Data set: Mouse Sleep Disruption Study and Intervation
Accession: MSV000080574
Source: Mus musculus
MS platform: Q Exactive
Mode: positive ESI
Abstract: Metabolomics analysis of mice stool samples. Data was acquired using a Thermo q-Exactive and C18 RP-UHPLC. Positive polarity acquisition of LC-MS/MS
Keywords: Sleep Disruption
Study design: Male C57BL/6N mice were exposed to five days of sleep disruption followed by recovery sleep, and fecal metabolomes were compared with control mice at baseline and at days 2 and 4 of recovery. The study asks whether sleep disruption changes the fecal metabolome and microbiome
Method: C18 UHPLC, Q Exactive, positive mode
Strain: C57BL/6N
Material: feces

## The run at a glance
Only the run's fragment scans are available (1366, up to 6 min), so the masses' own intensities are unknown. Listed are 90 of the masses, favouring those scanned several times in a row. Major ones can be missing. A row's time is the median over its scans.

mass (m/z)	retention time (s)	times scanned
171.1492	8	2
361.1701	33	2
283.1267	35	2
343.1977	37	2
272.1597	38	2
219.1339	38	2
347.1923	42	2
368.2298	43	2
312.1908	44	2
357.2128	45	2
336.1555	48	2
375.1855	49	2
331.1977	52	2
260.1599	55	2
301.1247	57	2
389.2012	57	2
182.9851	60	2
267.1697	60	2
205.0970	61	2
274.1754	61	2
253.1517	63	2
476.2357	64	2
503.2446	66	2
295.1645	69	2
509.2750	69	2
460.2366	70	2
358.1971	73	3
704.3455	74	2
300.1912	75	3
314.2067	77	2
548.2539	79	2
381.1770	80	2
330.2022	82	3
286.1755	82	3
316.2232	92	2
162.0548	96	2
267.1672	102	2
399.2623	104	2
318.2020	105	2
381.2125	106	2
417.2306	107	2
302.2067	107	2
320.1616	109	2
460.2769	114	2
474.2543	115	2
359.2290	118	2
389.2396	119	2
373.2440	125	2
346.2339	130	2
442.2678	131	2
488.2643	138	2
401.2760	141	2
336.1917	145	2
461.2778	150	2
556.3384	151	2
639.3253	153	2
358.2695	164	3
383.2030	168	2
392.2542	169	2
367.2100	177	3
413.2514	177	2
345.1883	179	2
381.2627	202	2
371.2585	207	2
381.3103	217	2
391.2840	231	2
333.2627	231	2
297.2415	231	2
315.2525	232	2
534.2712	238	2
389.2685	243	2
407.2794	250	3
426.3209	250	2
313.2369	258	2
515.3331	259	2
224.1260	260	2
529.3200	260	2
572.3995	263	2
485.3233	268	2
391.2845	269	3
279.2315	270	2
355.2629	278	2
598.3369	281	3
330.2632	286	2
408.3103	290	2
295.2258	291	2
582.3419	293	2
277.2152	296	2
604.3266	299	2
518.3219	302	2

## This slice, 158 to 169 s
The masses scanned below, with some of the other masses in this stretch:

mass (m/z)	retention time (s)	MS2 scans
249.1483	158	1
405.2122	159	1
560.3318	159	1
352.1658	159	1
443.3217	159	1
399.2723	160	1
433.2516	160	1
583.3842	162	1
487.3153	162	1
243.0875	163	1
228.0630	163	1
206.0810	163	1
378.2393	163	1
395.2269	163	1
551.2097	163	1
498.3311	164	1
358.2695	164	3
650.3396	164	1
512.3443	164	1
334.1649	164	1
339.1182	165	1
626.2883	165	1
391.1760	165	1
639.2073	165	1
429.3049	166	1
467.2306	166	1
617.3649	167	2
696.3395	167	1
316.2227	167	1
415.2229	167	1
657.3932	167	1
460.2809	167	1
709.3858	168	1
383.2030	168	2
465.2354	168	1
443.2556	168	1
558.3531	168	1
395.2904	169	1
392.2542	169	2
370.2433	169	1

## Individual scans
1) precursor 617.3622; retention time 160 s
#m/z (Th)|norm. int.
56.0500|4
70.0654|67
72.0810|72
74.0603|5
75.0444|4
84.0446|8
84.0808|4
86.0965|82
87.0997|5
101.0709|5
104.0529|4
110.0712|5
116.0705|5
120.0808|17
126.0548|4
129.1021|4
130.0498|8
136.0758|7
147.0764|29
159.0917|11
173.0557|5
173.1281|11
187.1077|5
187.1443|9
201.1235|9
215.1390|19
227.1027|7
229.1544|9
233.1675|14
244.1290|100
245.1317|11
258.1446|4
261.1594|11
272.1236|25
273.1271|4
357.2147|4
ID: C31H49N6O7+; most likely C31H48N6O7 as [M+H]+. No structure assigned. Estimated probability 0.95.

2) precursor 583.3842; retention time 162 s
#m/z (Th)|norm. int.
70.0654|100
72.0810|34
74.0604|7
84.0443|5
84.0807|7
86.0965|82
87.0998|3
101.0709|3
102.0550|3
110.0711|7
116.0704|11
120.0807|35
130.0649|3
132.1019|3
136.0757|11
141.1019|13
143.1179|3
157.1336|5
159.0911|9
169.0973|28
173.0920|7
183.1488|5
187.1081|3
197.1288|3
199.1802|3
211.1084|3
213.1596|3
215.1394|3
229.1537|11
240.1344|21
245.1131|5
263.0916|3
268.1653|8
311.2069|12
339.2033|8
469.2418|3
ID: C28H51N6O7+; most likely C28H50N6O7 as [M+H]+. No structure assigned. Estimated probability 0.78.

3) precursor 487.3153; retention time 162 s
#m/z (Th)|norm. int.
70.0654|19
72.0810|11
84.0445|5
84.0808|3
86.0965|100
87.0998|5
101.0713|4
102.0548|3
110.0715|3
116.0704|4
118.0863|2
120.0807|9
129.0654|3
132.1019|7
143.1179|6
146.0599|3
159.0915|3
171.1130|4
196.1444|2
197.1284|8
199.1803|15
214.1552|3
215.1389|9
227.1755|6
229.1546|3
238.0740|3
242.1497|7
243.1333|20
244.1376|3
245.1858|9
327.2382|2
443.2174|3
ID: C23H43N4O7+; most likely C23H42N4O7 as [M+H]+. No structure assigned. Estimated probability 0.94.

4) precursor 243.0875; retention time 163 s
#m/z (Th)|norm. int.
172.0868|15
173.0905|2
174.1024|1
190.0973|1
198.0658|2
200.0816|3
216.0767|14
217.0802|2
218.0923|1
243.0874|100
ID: Peaks explained: 216.0767 C11H10N3O2+, 200.0816 C11H10N3O+, 198.0658 C11H8N3O+, 172.0868 C10H10N3+. lumichrome, C12H10N4O2, [M+H]+, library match (level 2). SMILES Cc1cc2nc3[nH]c(=O)[nH]c(=O)c3nc2cc1C Regioisomers cannot be ruled out by MS2.

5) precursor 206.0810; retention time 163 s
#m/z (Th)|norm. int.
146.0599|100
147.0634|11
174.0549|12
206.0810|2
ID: Peaks explained: 174.0549 C10H8NO2+, 146.0599 C9H8NO+. C11H12NO3+; most likely C11H11NO3 as [M+H]+. No structure assigned. Estimated probability 0.98.
Chance of each structure for C11H11NO3 [M+H]+:
  Methyl oxindole-3-acetate, COC(=O)CC1C(=O)Nc2ccccc21: 0.40
  none of these: 0.60

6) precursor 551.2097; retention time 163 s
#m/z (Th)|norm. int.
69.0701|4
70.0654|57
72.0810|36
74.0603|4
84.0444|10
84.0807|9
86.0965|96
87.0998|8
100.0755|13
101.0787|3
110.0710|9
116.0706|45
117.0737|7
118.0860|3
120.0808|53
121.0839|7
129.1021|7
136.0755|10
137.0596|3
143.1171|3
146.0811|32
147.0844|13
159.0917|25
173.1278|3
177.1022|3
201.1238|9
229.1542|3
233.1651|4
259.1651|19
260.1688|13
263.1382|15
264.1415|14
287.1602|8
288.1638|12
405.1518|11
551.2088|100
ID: Neutral losses: C6H10O4 to 405.1518. Low-mass fragments fit 146.0811 C6H12NO3+, 116.0706 C5H10NO2+, 86.0965 C5H12N+, 72.0810 C4H10N+, 70.0654 C4H8N+. Commonly read as 86.0965 (leucine or isoleucine immonium), 70.0654 (proline immonium), though other structures fit. No formula scored well. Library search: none.

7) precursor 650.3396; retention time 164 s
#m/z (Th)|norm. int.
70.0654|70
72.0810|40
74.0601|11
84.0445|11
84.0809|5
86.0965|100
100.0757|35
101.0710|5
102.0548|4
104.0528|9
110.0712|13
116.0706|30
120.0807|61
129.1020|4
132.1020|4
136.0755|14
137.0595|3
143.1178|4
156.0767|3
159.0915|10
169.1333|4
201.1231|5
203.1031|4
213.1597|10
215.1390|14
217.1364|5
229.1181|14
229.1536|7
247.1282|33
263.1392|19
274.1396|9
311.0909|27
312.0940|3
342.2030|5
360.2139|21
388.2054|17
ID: Best ion formula, uncertain: C31H48N5O10+. This scan alone may not settle the call. Estimated probability 0.75.

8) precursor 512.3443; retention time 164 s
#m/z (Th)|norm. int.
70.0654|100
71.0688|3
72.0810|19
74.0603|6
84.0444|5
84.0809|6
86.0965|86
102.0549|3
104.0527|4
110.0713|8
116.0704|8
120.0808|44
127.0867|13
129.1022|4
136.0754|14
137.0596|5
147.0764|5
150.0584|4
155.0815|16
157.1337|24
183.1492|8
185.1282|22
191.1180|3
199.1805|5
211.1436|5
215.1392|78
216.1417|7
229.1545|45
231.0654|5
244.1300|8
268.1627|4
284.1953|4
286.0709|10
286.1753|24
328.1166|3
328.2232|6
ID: Assigned ions: 215.1392 C10H19N2O3+, 86.0965 C5H12N+, 70.0654 C4H8N+. Best ion formula, uncertain: C25H46N5O6+. Estimated probability 0.59.

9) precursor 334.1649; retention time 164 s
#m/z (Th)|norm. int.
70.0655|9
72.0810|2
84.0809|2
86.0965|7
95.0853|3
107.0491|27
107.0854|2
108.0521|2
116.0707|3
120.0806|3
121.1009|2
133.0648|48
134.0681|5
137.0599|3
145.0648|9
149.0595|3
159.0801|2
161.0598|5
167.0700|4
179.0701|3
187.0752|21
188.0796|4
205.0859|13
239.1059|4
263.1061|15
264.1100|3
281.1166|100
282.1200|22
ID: C18H24NO5+; most likely C18H20O5 as [M+NH4]+. No structure assigned. Estimated probability 0.96.

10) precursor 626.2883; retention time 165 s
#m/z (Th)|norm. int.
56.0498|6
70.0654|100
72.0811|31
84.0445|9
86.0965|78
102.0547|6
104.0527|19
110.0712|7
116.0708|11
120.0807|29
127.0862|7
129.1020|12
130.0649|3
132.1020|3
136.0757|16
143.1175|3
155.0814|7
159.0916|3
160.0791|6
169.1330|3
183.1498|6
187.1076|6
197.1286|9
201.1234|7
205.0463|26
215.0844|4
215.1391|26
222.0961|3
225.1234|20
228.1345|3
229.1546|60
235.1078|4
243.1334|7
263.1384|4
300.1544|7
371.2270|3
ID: Low-mass fragments fit 136.0757 C8H10NO+, 116.0708 C5H10NO2+, 86.0965 C5H12N+, 72.0811 C4H10N+, 70.0654 C4H8N+. Commonly read as 136.0757 (tyrosine immonium), 86.0965 (leucine or isoleucine immonium), 70.0654 (proline immonium), though other structures fit. No formula scored well. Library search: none.

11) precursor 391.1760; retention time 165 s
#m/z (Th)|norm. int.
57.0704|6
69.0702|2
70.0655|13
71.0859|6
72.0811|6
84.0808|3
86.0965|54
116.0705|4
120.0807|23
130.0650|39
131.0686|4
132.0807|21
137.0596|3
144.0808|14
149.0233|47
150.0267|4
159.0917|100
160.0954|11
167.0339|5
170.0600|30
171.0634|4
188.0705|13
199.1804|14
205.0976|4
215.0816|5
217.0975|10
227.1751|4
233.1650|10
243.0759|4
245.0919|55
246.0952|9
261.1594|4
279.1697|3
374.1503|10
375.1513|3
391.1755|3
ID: Neutral formula C22H22N4O3 ([M+H]+); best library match H-trp-trp-oh, SMILES NC(Cc1c[nH]c2ccccc12)C(=O)NC(Cc1c[nH]c2ccccc12)C(=O)O.

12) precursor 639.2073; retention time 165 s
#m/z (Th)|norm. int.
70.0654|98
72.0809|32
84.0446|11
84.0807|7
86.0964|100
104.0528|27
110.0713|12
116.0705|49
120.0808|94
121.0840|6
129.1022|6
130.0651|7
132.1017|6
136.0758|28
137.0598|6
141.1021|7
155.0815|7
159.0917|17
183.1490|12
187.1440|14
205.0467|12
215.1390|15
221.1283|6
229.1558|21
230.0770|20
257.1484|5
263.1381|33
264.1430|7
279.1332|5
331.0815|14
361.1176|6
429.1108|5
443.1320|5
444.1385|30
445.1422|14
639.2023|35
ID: Fragments: 86.0964 C5H12N+, 70.0654 C4H8N+. Best formula C24H39N4O12PS as [M+H]+; not identified further.

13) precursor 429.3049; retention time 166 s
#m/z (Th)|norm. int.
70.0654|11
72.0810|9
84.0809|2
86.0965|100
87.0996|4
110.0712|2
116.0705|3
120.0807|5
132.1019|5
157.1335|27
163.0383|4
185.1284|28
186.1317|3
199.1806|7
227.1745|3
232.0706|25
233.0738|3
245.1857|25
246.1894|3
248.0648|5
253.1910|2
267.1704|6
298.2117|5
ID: Fragment formulas: 245.1857 C12H25N2O3+, 185.1284 C9H17N2O2+, 157.1335 C8H17N2O+, 86.0965 C5H12N+. C21H41N4O5+; most likely C21H40N4O5 as [M+H]+. No structure assigned. Estimated probability 0.98.

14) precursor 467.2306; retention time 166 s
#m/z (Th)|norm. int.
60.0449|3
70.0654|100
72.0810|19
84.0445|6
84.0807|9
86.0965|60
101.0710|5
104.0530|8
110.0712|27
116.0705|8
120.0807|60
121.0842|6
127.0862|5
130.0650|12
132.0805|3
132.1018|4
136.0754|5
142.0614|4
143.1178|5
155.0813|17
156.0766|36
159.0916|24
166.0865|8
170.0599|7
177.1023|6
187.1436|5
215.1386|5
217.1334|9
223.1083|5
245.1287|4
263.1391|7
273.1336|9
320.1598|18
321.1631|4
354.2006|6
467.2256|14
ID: Fragments: 159.0916 C10H11N2+, 156.0766 C6H10N3O2+, 110.0712 C5H8N3+, 86.0965 C5H12N+, 72.0810 C4H10N+, 70.0654 C4H8N+. C22H35N4O5S+; most likely C22H34N4O5S as [M+H]+. No structure assigned. Estimated probability 0.76.

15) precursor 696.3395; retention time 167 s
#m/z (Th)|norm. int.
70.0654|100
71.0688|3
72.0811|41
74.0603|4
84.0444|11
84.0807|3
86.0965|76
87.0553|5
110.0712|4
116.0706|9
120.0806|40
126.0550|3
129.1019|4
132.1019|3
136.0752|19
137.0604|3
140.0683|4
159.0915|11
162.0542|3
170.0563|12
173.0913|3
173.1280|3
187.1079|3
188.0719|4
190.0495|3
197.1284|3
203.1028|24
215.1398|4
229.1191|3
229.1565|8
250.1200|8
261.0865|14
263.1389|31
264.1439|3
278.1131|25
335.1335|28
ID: Best ion formula, uncertain: C34H46N7O9+. Estimated probability 0.67.
Chance of each structure for C34H45N7O9 [M+H]+:
  CC(C)C(NC(=O)CNC(=O)C(Cc1ccc(O)cc1)NC(=O)C(N)CC(N)=O)C(=O)N1CCCC1C(=O)NC(Cc1ccccc1)C(=O)O (in silico): 0.12
  none of these: 0.88

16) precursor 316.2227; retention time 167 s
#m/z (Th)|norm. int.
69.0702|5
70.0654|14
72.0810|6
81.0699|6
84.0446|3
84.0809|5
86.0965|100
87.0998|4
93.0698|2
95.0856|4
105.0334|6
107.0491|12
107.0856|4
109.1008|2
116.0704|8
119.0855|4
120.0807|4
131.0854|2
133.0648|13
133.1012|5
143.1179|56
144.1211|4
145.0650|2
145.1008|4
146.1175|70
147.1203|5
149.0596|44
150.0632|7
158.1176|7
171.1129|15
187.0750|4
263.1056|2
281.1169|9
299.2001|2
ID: C15H30N3O4+; most likely C15H29N3O4 as [M+H]+. No structure assigned. This scan alone may not settle the call. Estimated probability 0.87.

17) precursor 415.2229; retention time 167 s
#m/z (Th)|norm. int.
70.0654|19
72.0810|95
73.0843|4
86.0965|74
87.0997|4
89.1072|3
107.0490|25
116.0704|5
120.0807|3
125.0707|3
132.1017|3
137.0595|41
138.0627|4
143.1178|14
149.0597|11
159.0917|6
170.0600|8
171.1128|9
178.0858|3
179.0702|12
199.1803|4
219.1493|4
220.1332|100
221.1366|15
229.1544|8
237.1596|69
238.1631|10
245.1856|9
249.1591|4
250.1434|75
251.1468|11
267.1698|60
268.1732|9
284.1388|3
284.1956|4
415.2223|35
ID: Assigned product ions: 220.1332 C13H18NO2+, 72.0810 C4H10N+. C23H31N2O5+; most likely C23H30N2O5 as [M+H]+. No structure assigned. Estimated probability 0.98.
Chance of each structure for C23H30N2O5 [M+H]+:
  COc1cc(CCC(=O)NCCCCNC(=O)CCc2ccc(O)cc2)ccc1O (in silico): 0.21
  none of these: 0.79

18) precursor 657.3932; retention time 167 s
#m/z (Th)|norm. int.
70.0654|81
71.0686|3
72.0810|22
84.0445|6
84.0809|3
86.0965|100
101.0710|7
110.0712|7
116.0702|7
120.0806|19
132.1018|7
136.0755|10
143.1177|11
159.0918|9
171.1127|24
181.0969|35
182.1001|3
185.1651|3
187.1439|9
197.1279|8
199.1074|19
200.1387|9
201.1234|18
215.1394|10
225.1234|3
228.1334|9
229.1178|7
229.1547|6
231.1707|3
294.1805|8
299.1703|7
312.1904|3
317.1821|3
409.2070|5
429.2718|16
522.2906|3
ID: Low-mass fragments fit 159.0918 C10H11N2+, 116.0702 C5H10NO2+, 86.0965 C5H12N+, 72.0810 C4H10N+, 70.0654 C4H8N+. Commonly read as 86.0965 (leucine or isoleucine immonium), 70.0654 (proline immonium), though other structures fit. No formula scored well. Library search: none.

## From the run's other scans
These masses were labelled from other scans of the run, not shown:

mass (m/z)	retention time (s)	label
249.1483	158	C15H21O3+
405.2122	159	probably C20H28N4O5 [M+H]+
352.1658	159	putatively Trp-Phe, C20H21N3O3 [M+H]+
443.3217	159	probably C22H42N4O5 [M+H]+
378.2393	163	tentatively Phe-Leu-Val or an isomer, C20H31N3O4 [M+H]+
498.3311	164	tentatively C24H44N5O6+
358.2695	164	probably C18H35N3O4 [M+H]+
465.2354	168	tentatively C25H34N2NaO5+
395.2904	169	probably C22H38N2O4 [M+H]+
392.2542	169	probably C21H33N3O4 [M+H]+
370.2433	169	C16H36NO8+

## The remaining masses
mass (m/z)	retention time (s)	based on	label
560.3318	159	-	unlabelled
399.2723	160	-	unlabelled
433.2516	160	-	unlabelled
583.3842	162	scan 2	probably C28H50N6O7 [M+H]+
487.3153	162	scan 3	probably C23H42N4O7 [M+H]+
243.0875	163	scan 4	putatively lumichrome, C12H10N4O2 [M+H]+
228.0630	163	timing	probably [M+Na]+ of the molecule that gives 206.0810 (C11H11NO3)
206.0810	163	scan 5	probably C11H11NO3 [M+H]+
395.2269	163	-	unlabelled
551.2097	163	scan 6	unlabelled
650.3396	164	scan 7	tentatively C31H48N5O10+
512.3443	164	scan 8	tentatively C25H46N5O6+
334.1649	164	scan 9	probably C18H20O5 [M+NH4]+
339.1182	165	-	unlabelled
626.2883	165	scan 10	unlabelled
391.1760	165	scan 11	putatively H-trp-trp-oh, C22H22N4O3 [M+H]+
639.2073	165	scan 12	probably C24H39N4O12PS [M+H]+
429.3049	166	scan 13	probably C21H40N4O5 [M+H]+
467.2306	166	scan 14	probably C22H34N4O5S [M+H]+
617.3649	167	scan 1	probably C31H48N6O7 [M+H]+
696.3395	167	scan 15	tentatively C34H46N7O9+
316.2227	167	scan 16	probably C15H29N3O4 [M+H]+
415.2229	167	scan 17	probably C23H30N2O5 [M+H]+
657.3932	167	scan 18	unlabelled
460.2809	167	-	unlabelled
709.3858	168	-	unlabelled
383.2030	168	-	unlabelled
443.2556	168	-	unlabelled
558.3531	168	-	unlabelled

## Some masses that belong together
- At 163 s, 2 masses probably come from one molecule, C11H11NO3: 206.0810 [M+H]+ and 228.0630 [M+Na]+.